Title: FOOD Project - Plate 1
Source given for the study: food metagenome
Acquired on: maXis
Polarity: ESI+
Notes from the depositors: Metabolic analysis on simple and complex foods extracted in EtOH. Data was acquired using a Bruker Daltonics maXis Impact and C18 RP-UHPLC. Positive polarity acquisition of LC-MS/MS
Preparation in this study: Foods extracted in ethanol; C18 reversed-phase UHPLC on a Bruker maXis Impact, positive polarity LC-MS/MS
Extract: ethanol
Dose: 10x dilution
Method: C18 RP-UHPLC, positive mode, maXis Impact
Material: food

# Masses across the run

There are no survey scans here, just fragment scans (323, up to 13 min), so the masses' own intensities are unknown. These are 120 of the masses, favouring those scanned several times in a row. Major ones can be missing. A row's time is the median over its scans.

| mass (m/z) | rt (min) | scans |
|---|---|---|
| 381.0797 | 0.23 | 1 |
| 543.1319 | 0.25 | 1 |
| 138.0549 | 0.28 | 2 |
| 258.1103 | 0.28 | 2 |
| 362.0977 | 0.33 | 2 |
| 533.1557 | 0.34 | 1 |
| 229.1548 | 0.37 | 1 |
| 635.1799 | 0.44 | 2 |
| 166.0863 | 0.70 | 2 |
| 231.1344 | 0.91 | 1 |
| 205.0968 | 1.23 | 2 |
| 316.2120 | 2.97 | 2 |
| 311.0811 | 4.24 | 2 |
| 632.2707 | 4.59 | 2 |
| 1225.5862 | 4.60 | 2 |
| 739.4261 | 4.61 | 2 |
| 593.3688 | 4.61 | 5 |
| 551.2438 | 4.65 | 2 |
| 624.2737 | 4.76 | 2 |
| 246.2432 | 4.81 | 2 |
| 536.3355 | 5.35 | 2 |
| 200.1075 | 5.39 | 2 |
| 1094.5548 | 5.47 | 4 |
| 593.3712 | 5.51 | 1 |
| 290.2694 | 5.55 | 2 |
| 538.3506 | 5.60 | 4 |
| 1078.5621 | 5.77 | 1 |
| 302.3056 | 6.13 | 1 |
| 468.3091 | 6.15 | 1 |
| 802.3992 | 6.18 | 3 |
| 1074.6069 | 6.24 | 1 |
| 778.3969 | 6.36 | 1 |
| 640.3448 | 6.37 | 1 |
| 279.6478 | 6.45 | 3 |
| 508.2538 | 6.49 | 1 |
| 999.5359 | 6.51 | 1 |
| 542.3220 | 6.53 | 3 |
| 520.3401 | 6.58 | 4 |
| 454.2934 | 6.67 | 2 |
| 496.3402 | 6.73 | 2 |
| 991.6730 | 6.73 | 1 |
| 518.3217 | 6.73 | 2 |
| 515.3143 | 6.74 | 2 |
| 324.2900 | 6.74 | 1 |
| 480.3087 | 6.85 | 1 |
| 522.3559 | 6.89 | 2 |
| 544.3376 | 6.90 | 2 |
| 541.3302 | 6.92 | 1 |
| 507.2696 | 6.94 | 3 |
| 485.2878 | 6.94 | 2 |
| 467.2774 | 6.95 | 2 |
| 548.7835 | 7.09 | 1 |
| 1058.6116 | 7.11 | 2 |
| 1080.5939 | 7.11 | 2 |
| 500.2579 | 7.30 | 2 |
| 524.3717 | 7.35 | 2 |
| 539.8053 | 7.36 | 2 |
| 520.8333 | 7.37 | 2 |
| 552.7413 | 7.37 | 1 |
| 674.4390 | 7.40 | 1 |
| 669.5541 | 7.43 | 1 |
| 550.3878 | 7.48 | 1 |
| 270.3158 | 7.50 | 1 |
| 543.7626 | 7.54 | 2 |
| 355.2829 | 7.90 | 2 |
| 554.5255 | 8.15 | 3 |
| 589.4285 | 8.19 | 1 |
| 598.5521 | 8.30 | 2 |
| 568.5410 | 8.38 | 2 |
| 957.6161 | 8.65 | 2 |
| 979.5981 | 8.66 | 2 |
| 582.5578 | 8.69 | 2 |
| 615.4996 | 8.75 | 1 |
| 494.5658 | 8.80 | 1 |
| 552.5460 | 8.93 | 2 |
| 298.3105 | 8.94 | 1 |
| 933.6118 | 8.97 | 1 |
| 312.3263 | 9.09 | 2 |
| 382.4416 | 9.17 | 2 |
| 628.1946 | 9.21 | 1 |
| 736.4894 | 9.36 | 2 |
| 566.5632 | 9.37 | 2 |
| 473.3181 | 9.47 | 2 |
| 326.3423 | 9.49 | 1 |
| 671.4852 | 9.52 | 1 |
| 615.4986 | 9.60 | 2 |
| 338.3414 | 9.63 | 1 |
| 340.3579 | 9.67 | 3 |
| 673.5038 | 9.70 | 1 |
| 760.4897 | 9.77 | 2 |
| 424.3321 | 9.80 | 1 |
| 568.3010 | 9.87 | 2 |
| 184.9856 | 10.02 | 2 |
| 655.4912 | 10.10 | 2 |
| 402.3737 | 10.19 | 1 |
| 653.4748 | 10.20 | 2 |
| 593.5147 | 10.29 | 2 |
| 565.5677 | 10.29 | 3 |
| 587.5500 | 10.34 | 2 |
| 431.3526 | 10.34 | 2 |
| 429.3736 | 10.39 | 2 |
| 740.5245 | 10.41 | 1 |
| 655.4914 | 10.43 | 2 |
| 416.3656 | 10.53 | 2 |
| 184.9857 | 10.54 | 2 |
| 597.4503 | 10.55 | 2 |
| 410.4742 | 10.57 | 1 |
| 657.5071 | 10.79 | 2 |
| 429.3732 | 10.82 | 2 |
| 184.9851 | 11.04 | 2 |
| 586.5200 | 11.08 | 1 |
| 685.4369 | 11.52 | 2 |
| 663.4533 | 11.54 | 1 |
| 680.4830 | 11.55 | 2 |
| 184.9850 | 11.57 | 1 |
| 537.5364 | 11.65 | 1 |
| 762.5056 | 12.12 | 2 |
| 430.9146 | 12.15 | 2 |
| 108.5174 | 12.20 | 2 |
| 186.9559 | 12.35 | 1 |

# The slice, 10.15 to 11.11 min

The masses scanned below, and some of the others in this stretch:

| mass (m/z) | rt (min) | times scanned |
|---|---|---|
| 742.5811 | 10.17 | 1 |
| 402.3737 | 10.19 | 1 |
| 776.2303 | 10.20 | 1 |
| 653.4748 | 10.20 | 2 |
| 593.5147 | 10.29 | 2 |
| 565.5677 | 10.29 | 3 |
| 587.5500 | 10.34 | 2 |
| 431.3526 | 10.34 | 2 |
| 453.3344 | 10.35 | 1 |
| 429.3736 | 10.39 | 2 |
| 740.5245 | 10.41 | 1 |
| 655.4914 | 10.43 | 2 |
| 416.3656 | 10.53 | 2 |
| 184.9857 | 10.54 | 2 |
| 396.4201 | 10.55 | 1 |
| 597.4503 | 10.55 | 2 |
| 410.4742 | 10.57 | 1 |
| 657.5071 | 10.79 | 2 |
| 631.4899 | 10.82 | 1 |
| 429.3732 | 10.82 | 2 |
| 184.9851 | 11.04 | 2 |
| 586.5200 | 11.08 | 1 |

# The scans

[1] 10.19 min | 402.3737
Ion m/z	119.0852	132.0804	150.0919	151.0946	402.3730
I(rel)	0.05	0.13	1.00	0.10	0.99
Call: Likely formula C27H47NO ([M+H]+, ion C27H48NO+). This scan alone may not settle the call. (p = 0.72).
Ranked candidates for C27H47NO [M+H]+: N-octadecyl-3-phenylpropanamide, CCCCCCCCCCCCCCCCCCNC(=O)CCc1ccccc1 (0.13) | CCCCCCCCCCCCCCCCCCNC(=O)c1ccc(CC)cc1 (in silico) (0.08) | other (0.79)
Peak assignments: 402.3730 C27H48NO+ precursor | 150.0919 C9H12NO+ | 132.0804 C9H10N+ | 119.0852 C9H11+

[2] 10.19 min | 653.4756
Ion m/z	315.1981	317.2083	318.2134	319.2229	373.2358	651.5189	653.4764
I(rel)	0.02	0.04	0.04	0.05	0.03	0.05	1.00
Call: Tentative composition C39H66NaO6+. This scan alone may not settle the call.

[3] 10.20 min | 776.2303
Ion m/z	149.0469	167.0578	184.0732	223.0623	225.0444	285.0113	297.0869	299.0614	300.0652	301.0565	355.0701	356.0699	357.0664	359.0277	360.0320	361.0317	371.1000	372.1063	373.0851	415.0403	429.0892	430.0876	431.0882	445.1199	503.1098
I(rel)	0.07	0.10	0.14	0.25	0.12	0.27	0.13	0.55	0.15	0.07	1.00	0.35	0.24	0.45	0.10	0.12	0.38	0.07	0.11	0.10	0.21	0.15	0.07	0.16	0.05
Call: Likely siloxane background ion. (p = 0.95)

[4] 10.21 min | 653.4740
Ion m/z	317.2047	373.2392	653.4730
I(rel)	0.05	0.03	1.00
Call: Tentative composition C39H66NaO6+. This scan alone may not settle the call.

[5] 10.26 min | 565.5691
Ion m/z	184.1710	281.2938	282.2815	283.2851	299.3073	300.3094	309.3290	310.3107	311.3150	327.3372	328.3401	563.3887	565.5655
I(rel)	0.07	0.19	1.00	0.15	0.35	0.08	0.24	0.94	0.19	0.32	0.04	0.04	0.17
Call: Tentative composition C36H73N2O2+. This spectrum alone may not be enough to confirm it.

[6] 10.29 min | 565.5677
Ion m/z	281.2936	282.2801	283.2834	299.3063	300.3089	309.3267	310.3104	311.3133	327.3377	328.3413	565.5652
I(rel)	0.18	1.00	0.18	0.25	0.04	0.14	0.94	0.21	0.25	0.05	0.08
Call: Composition C36H73N2O2+; not identified further.

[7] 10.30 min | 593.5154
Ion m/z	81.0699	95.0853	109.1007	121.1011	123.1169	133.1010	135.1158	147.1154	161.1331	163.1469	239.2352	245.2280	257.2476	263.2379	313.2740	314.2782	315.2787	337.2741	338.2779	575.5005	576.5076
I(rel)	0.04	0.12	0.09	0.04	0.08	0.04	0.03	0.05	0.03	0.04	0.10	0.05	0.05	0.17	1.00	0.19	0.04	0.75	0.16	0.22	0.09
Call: Tentative composition C37H69O5+.
Peak assignments: 337.2741 C21H37O3+ | 313.2740 C19H37O3+ | 257.2476 C16H33O2+ | 123.1169 C9H15+ | 109.1007 C8H13+ | 95.0853 C7H11+

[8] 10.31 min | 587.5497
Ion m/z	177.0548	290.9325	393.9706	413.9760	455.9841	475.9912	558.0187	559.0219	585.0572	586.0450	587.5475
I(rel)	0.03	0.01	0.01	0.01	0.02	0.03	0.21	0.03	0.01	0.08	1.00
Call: Composition C36H72N2NaO2+; not identified further. This ion alone may not settle the call.

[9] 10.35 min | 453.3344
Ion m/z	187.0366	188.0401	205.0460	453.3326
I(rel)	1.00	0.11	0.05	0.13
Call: Tentative composition C28H46NaO3+. (p = 0.58).
Ranked candidates for C28H46O3 [M+Na]+: Cc1c(O)cc2c(c1C=O)OC(C)(CCCC(C)CCCC(C)CCCC(C)C)CC2 (0.11) | Cc1cc(O)c(C=O)c2c1OC(C)(CCCC(C)CCCC(C)CCCC(C)C)CC2 (0.10) | CC(=O)c1c(O)ccc2c1OC(C)(CCCC(C)CCCC(C)CCCC(C)C)CC2 (0.06) | CC(=O)c1cc2c(cc1O)OC(C)(CCCC(C)CCCC(C)CCCC(C)C)CC2 (0.04) | other (0.69)
Peak assignments: 453.3326 C28H46NaO3+ precursor | 187.0366 C9H8NaO3+

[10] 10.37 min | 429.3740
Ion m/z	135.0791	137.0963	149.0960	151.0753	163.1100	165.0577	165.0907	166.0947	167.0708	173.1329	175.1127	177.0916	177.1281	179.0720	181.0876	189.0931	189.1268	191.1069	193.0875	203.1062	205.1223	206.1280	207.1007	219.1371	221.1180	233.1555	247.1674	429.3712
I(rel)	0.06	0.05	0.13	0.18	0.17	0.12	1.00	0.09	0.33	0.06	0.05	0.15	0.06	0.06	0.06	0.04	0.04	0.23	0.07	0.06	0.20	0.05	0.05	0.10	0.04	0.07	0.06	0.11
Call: Tentative composition C29H49O2+. (p = 0.58).
Peak assignments: 429.3712 C29H49O2+ precursor | 219.1371 C14H19O2+ | 205.1223 C13H17O2+ | 203.1062 C13H15O2+ | 191.1069 C12H15O2+ | 189.1268 C13H17O+ | 177.1281 C12H17O+ | 177.0916 C11H13O2+ | 173.1329 C13H17+ | 165.0907 C10H13O2+ | 151.0753 C9H11O2+ | 149.0960 C10H13O+ | 137.0963 C9H13O+

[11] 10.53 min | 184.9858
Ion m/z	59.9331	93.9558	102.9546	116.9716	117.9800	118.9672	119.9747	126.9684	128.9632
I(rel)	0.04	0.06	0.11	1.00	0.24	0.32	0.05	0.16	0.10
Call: Likely inorganic or metal-containing ion. (p = 0.80)

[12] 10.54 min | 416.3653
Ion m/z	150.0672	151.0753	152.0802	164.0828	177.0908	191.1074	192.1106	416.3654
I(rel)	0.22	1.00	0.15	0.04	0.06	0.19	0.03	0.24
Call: Fragments with one fitting formula: 151.0753 C9H11O2+. Tentative formulas, best first: C24H51NO2P+ 0.09.

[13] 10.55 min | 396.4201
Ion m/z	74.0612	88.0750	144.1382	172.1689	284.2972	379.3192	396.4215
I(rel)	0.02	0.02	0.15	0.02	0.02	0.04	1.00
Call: Tentative composition C26H54NO+. (p = 0.85).
Ranked candidates for C26H53NO [M+H]+: N-octadecyloctanamide, CCCCCCCCCCCCCCCCCCNC(=O)CCCCCCC (0.18) | CCCCCCCCCCCCCCCCCCNC(=O)C(CCC)CCC (in silico) (0.03) | other (0.79)
Peak assignments: 396.4215 C26H54NO+ precursor | 172.1689 C10H22NO+ | 144.1382 C8H18NO+ | 88.0750 C4H10NO+

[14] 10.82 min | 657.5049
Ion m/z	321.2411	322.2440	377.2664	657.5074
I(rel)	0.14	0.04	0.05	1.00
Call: Tentative composition C39H70NaO6+.
Peak assignments: 657.5074 C39H70NaO6+ precursor | 377.2664 C21H38NaO4+ | 321.2411 C20H33O3+

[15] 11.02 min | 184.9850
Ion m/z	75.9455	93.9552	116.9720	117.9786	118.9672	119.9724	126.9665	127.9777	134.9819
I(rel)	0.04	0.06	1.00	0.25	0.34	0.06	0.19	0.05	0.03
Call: Likely inorganic or metal-containing ion. (p = 0.80)

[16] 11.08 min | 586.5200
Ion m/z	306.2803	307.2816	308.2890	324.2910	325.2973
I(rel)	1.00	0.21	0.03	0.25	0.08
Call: Composition C38H68NO3+; not identified further.

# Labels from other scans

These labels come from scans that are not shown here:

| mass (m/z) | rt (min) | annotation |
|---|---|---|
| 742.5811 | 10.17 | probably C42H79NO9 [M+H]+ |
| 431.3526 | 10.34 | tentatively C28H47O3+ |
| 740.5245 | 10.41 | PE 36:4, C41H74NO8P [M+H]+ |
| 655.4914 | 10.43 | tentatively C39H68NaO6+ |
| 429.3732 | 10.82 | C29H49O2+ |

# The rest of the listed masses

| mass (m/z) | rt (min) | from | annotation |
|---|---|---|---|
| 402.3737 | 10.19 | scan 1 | probably C27H47NO [M+H]+ |
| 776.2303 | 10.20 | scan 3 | probably a siloxane background ion |
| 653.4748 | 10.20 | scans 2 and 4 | tentatively C39H66NaO6+ |
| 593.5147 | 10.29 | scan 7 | tentatively C37H69O5+ |
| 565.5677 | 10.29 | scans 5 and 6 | tentatively C36H73N2O2+ |
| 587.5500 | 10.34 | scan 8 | probably C36H72N2NaO2+ |
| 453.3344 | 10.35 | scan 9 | tentatively C28H46NaO3+ |
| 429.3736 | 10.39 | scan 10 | tentatively C29H49O2+ |
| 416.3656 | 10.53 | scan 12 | unknown |
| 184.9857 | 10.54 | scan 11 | probably an inorganic or metal-containing ion |
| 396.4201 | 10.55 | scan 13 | tentatively C26H54NO+ |
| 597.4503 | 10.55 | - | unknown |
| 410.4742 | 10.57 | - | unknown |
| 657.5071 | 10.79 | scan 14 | tentatively C39H70NaO6+ |
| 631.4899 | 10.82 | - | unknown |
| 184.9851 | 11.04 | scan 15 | probably an inorganic or metal-containing ion |
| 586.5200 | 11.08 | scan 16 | probably C38H68NO3+ |